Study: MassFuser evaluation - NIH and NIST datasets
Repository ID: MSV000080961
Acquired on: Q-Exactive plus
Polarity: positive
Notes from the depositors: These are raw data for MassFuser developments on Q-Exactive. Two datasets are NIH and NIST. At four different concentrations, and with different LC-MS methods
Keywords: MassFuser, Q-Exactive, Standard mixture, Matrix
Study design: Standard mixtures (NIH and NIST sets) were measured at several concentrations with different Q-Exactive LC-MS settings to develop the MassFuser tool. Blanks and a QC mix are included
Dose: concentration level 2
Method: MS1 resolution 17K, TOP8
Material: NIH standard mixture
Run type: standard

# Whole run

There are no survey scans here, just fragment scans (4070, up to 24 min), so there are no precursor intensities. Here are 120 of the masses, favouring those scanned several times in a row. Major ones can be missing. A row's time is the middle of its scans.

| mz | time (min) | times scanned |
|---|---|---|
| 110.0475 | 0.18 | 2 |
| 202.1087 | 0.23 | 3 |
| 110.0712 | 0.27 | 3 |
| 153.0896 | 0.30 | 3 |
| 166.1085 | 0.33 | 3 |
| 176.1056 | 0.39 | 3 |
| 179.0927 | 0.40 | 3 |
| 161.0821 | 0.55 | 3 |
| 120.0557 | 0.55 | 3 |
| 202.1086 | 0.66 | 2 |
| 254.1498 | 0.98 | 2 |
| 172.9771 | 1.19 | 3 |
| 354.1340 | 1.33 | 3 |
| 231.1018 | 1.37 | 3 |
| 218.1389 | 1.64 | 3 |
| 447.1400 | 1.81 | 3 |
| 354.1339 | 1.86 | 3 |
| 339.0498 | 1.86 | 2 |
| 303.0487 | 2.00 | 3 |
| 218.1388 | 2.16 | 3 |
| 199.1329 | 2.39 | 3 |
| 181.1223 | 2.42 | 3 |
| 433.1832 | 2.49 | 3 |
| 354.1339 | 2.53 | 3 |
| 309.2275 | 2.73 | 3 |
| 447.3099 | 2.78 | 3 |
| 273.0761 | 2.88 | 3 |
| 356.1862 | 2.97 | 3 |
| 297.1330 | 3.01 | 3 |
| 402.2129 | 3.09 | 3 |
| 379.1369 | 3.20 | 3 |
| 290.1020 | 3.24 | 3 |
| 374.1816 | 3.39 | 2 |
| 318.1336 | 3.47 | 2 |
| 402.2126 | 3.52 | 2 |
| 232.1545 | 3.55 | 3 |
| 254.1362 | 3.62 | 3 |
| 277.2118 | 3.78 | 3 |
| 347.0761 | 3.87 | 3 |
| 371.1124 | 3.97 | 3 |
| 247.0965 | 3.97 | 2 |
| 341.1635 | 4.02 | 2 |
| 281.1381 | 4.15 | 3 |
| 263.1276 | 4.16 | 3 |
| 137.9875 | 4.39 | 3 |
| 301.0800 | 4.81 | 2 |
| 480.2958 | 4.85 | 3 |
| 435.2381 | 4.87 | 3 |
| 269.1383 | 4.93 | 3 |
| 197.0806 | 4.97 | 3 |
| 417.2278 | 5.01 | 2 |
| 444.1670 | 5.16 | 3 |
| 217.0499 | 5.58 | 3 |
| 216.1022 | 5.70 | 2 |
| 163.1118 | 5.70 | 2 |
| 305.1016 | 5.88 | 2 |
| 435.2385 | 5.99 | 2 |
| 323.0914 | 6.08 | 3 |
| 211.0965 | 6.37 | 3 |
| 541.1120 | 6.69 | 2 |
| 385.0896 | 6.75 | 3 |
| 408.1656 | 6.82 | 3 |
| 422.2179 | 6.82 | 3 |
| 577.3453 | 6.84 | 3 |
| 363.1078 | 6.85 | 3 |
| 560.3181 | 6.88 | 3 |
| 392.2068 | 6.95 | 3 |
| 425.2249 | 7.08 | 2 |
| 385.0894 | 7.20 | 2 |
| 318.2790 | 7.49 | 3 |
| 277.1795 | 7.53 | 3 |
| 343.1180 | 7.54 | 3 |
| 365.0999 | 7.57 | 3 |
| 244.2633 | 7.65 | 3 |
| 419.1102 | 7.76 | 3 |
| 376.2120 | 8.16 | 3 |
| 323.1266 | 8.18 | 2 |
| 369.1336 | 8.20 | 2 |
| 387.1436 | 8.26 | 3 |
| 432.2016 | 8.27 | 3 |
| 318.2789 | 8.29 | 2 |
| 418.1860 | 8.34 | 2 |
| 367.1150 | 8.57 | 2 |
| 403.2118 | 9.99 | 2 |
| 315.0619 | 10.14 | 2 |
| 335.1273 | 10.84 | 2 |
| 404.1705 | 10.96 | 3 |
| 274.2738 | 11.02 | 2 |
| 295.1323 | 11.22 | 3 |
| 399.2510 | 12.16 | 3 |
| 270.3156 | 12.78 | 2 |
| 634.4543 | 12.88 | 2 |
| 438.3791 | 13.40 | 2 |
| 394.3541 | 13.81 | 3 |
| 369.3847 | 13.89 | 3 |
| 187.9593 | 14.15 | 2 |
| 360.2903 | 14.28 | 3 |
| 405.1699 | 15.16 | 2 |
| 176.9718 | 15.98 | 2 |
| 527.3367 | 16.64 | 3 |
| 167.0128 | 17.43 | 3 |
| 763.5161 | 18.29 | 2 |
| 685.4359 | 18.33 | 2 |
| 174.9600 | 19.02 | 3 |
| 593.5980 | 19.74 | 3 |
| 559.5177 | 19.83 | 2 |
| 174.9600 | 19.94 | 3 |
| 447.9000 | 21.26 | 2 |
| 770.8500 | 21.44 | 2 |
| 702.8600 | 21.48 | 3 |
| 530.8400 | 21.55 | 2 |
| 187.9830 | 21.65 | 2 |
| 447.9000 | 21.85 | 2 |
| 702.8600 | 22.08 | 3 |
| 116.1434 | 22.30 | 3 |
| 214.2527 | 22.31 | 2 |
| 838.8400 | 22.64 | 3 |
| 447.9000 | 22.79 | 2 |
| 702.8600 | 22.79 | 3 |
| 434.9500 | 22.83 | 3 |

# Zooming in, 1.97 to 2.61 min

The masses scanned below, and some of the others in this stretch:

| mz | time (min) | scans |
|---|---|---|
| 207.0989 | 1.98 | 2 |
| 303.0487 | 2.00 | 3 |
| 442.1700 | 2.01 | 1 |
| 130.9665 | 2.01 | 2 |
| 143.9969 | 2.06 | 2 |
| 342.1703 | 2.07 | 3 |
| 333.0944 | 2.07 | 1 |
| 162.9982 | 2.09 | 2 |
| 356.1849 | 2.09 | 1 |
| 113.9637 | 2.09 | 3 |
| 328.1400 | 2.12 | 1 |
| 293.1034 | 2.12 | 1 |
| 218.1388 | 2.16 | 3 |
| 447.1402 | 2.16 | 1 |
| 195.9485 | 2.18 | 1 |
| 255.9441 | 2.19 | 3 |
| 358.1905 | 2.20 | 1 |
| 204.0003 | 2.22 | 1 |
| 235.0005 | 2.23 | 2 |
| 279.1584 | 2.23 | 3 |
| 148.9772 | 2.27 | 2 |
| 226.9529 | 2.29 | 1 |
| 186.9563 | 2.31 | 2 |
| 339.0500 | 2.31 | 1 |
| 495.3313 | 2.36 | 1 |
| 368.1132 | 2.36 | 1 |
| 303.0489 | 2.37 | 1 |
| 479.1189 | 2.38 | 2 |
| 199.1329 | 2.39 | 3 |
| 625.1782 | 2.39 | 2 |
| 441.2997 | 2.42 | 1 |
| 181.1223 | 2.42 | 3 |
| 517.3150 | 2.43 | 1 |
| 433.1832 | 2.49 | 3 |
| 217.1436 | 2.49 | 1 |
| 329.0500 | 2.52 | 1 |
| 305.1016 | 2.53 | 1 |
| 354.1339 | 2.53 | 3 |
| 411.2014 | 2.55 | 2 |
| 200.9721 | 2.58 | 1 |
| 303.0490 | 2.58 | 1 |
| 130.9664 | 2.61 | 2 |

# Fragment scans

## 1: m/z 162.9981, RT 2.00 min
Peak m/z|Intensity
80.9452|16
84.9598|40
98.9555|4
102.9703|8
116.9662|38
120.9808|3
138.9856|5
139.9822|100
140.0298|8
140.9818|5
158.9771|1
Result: Likely inorganic or metal-containing ion. A better scan would help confirm this.

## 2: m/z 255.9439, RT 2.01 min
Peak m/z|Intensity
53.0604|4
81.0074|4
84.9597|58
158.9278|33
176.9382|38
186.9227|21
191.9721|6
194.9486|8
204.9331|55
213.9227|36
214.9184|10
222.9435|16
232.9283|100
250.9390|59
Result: Likely inorganic or metal-containing ion.

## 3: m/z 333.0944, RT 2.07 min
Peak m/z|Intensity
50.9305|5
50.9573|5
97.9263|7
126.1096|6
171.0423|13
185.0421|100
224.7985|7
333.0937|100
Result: Mass differences fit C6H10O5 to 171.0423. [M+Na]+ of C15H18O7; a weak lead is 1-O-trans-cinnamoyl-beta-D-glucopyranose, O=C(C=Cc1ccccc1)OC1OC(CO)C(O)C(O)C1O or something close to it.
Candidates for C15H18O7 [M+Na]+, with the chance of each: 1-O-trans-cinnamoyl-beta-D-glucopyranose, O=C(C=Cc1ccccc1)OC1OC(CO)C(O)C(O)C1O (50%); something else (50%)

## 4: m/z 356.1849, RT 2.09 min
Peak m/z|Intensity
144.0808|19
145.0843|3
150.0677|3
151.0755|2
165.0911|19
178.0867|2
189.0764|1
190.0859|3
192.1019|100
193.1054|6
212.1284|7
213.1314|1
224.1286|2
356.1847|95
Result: Fragment formulas: 192.1019 C11H14NO2+, 190.0859 C11H12NO2+, 165.0911 C10H13O2+, 151.0755 C9H11O2+. [M+H]+, C21H25NO4, COc1cc2c(cc1OC)C1Cc3ccc(OC)c(OC)c3CN1CC2, Tetrahydropalmatine [level 2]

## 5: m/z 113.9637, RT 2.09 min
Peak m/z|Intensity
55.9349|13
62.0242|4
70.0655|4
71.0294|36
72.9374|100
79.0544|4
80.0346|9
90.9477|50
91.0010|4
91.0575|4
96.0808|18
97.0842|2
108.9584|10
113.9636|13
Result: Likely iron adduct ion: FeC2H4NO+.

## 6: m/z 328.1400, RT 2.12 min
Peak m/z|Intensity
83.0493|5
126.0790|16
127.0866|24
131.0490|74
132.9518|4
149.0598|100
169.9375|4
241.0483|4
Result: Elutes with scan 3, and the two masses fit one molecule, C15H18O7, as [M+Na]+ there and [M+NH4]+ here. The ion is then C15H22NO7+.
Candidates for C15H18O7 [M+NH4]+, with the chance of each: 1-O-trans-cinnamoyl-beta-D-glucopyranose, O=C(C=Cc1ccccc1)OC1OC(CO)C(O)C(O)C1O (19%); something else (81%)

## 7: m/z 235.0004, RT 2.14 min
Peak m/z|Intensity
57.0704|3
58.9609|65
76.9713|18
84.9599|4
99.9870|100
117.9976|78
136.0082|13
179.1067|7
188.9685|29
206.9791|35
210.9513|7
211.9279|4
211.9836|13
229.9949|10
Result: Likely inorganic or metal-containing ion.

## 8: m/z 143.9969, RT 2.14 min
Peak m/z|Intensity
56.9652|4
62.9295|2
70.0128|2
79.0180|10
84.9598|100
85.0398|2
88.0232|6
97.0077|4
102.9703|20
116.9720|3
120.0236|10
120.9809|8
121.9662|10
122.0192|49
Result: Likely inorganic or metal-containing ion. A better scan would help confirm this.

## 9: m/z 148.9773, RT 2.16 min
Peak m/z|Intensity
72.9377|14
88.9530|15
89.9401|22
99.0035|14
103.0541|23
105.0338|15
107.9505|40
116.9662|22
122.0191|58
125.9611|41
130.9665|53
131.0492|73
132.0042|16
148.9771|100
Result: Likely inorganic or metal-containing ion.

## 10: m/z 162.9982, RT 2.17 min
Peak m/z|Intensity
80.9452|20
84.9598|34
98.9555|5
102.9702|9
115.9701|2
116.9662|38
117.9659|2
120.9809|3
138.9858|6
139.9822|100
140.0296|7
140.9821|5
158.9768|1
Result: Likely inorganic or metal-containing ion. A better scan would help confirm this.

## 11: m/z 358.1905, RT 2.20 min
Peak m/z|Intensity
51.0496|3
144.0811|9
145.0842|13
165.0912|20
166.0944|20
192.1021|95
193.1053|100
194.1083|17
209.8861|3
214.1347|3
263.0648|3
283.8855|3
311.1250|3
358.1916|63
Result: Fragments with one fitting formula: 144.0811 C10H10N+. Formula: undetermined. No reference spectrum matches.

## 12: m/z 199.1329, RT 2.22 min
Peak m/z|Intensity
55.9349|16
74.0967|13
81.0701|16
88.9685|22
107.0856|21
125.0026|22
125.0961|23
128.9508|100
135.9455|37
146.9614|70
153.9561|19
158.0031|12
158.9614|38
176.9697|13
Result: Fragment formulas: 125.0961 C8H13O+, 107.0856 C8H11+, 81.0701 C6H9+. Tentative composition C11H19O3+. Some main peaks are unassigned, so the spectrum may be mixed.

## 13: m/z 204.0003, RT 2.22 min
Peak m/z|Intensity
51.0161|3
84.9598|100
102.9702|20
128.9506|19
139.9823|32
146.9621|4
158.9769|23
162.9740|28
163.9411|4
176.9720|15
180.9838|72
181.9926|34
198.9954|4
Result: Likely inorganic or metal-containing ion.

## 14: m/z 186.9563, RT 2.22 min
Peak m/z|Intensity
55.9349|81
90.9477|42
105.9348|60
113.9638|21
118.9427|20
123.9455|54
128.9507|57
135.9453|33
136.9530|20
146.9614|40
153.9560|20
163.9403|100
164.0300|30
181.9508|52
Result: Likely inorganic or metal-containing ion.

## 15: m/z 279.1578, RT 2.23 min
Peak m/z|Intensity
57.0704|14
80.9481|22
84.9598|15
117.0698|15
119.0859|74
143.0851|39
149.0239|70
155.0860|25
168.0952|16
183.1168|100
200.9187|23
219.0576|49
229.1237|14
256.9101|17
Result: Ion C16H23O4+, likely [M+H]+ of C16H22O4; structure open. A better scan would help confirm this.
Candidates for C16H22O4 [M+H]+, with the chance of each: Dibutyl phthalate, CCCCOC(=O)c1ccccc1C(=O)OCCCC (18%); Octyl hydrogen phthalate, CCCCCCCCOC(=O)c1ccccc1C(=O)O (5%); Diisobutyl phthalate, CC(C)COC(=O)c1ccccc1C(=O)OCC(C)C (4%); something else (73%)

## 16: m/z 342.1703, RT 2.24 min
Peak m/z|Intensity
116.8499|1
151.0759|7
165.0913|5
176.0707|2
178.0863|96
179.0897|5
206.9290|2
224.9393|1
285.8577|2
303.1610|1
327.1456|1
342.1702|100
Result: Assigned product ions: 178.0863 C10H12NO2+, 165.0913 C10H13O2+, 151.0759 C9H11O2+. The ion is C20H24NO4+. Likely class: Protoberberine alkaloids and derivatives.

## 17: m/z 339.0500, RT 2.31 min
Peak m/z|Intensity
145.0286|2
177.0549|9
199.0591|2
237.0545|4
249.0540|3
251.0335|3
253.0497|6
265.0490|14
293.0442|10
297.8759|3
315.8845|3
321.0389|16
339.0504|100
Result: Fragments: 293.0442 C17H9O5+, 265.0490 C16H9O4+. The ion is C18H11O7+.

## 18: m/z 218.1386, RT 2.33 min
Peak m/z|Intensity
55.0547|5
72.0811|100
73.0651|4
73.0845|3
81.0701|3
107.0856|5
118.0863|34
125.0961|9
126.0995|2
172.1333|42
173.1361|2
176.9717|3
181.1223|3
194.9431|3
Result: Fragments: 172.1333 C9H18NO2+, 125.0961 C8H13O+, 118.0863 C5H12NO2+, 72.0811 C4H10N+. The ion is C10H20NO4+.

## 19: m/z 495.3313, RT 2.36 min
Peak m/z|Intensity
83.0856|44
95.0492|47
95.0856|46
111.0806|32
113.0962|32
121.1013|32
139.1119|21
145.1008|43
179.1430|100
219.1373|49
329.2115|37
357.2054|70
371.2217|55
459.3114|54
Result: Assigned product ions: 459.3114 C28H43O5+, 179.1430 C12H19O+. C28H46O7, [M+H]+: CC(CC(O)C(C)(O)C1CCC2(O)C3=C(CCC12C)C1(C)CC(O)C(O)CC1C(=O)C3)C(C)(C)O or an isomer (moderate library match).

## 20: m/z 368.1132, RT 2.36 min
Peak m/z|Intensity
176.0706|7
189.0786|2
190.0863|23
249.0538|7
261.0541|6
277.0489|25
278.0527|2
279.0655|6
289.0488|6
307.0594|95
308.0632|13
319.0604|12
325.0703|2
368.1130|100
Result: Fragments: 319.0604 C19H11O5+, 307.0594 C18H11O5+, 277.0489 C17H9O4+, 190.0863 C11H12NO2+. Neutral formula C20H17NO6 ([M+H]+); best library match Bicuculline, SMILES CN1CCc2cc3c(cc2C1C1OC(=O)c2c1ccc1c2OCO1)OCO3.

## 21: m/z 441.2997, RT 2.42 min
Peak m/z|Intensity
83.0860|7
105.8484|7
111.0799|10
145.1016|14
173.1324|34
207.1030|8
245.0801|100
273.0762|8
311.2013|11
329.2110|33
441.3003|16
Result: Assigned product ions: 329.2110 C21H29O3+, 311.2013 C21H27O2+, 245.0801 C14H13O4+, 173.1324 C13H17+, 145.1016 C11H13+, 111.0799 C7H11O+. Tentative composition C28H41O4+.

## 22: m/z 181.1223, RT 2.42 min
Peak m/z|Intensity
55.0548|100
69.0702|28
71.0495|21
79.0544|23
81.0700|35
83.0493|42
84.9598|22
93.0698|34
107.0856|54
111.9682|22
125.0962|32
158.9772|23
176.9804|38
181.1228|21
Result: Fragment formulas: 107.0856 C8H11+, 55.0548 C4H7+. The ion is C11H17O2+.

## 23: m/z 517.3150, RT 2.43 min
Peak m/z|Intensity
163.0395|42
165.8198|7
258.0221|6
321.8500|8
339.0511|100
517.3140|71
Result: Elutes with scan 19, and together they fit one molecule, C28H46O7, as [M+H]+ there and [M+Na]+ here. So this ion is probably C28H46NaO7+.

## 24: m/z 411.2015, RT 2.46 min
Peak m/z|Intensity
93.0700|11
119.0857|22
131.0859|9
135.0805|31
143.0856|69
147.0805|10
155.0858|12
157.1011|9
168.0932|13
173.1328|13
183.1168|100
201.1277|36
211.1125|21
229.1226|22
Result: Peaks explained: 229.1226 C15H17O2+, 201.1277 C14H17O+, 183.1168 C14H15+, 143.0856 C11H11+, 135.0805 C9H11O+, 119.0857 C9H11+. Level 2: C21H30O8 | [M+H]+ | C=CC1(C)CC(OC(=O)C(=C)C(O)CO)C(C(=C)C(=O)OC)C(O)C1C(=C)CO

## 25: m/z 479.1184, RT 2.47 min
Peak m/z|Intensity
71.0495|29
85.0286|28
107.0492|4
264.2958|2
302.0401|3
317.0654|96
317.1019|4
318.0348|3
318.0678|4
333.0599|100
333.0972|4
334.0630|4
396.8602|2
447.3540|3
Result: Assigned product ions: 333.0972 C17H17O7+, 333.0599 C16H13O8+, 317.0654 C16H13O7+, 85.0286 C4H5O2+, 71.0495 C4H7O+. The ion is C22H23O12+.

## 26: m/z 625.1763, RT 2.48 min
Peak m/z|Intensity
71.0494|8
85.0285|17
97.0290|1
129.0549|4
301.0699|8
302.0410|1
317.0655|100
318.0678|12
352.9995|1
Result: Peaks explained: 317.0655 C16H13O7+, 129.0549 C6H9O3+, 85.0285 C4H5O2+, 71.0494 C4H7O+. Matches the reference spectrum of isorhamnetin-3-O-rutinoside. Formula C28H32O16, ion [M+H]+, structure COc1cc(-c2oc3cc(O)cc(O)c3c(=O)c2OC2OC(COC3OC(C)C(O)C(O)C3O)C(O)C(O)C2O)ccc1O. No standard was run, so an isomer is possible.

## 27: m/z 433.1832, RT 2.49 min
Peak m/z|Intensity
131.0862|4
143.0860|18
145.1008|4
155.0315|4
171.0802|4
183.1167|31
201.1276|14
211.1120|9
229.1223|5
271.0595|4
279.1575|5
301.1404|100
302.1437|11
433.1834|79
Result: Appears at about the same time as scan 24, and together they fit one molecule, C21H30O8, as [M+H]+ there and [M+Na]+ here. So this ion is probably C21H30NaO8+.

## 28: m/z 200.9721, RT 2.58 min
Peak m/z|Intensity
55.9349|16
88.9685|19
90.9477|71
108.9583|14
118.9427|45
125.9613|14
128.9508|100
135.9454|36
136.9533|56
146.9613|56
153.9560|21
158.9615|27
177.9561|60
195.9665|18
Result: Likely inorganic or metal-containing ion.

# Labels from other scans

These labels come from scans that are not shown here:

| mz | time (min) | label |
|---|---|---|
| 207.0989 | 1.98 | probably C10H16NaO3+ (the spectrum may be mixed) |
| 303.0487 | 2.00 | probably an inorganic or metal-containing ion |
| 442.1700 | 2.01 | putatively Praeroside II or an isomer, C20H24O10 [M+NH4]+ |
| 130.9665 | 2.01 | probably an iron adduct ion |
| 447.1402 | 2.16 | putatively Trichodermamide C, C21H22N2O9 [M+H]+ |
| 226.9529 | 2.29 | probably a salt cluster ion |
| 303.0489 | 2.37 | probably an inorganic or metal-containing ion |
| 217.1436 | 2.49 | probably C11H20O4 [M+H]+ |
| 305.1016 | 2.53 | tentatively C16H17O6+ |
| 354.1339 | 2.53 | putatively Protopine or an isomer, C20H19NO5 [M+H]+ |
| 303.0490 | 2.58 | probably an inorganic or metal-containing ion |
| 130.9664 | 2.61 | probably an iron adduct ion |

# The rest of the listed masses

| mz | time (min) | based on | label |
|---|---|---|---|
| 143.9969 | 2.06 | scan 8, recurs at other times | probably an inorganic or metal-containing ion (perhaps background, or a peak's tail) |
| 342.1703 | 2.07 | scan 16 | C20H24NO4+ |
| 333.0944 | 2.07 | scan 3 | tentatively 1-O-trans-cinnamoyl-beta-D-glucopyranose or an isomer, C15H18O7 [M+Na]+ |
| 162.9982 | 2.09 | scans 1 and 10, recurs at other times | probably an inorganic or metal-containing ion (perhaps background, or a peak's tail) |
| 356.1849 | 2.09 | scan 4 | putatively Tetrahydropalmatine, C21H25NO4 [M+H]+ |
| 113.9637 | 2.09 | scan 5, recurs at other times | probably an iron adduct ion (perhaps background, or a peak's tail) |
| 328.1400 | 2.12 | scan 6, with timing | probably [M+NH4]+ of the molecule that gives 333.0944 (tentatively 1-O-trans-cinnamoyl-beta-D-glucopyranose or an isomer) |
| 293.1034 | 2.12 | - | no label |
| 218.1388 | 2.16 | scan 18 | C10H20NO4+ |
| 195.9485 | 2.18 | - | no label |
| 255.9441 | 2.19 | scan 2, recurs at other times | probably an inorganic or metal-containing ion (perhaps background, or a peak's tail) |
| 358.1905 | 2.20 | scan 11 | no label |
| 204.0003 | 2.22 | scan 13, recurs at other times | probably an inorganic or metal-containing ion (perhaps background, or a peak's tail) |
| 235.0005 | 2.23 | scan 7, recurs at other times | probably an inorganic or metal-containing ion (perhaps background, or a peak's tail) |
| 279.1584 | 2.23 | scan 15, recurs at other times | probably C16H22O4 [M+H]+ (perhaps background, or a peak's tail) |
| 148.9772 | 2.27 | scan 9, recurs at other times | probably an inorganic or metal-containing ion (perhaps background, or a peak's tail) |
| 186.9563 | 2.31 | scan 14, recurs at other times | probably an inorganic or metal-containing ion (perhaps background, or a peak's tail) |
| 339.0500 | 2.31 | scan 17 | C18H11O7+ |
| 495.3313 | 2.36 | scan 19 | tentatively CC(CC(O)C(C)(O)C1CCC2(O)C3=C(CCC12C)C1(C)CC(O)C(O)CC1C(=O)C3)C(C)(C)O or an isomer, C28H46O7 [M+H]+ |
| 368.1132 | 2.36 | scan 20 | putatively Bicuculline, C20H17NO6 [M+H]+ |
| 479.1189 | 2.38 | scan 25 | C22H23O12+ |
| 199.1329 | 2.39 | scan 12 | tentatively C11H19O3+ (the spectrum may be mixed) |
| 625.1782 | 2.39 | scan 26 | putatively isorhamnetin-3-O-rutinoside or an isomer, C28H32O16 [M+H]+ |
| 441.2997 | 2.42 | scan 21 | tentatively C28H41O4+ |
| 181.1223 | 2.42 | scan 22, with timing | probably [M+H-2H2O]+ of the molecule that gives 217.1436 (C11H20O4) |
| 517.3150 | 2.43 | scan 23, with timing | probably [M+Na]+ of the molecule that gives 495.3313 (C28H46O7) |
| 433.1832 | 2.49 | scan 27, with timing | probably [M+Na]+ of the molecule that gives 411.2014 (C21H30O8) |
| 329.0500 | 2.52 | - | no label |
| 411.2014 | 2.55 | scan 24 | putatively C=CC1(C)CC(OC(=O)C(=C)C(O)CO)C(C(=C)C(=O)OC)C(O)C1C(=C)CO, C21H30O8 [M+H]+ |
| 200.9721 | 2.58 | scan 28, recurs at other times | probably an inorganic or metal-containing ion (perhaps background, or a peak's tail) |

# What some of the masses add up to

- At 2.07 min, 2 masses probably come from one molecule, tentatively 1-O-trans-cinnamoyl-beta-D-glucopyranose or an isomer (C15H18O7): 333.0944 [M+Na]+ and 328.1400 [M+NH4]+.
- At 2.36 min, 2 masses probably come from one molecule, tentatively CC(CC(O)C(C)(O)C1CCC2(O)C3=C(CCC12C)C1(C)CC(O)C(O)CC1C(=O)C3)C(C)(C)O or an isomer (C28H46O7): 495.3313 [M+H]+ and 517.3150 [M+Na]+.
- At 2.49 min, 2 masses probably come from one molecule, C11H20O4: 217.1436 [M+H]+ and 181.1223 [M+H-2H2O]+.
- At 2.55 min, 2 masses probably come from one molecule, putatively C=CC1(C)CC(OC(=O)C(=C)C(O)CO)C(C(=C)C(=O)OC)C(O)C1C(=C)CO (C21H30O8): 411.2014 [M+H]+ and 433.1832 [M+Na]+.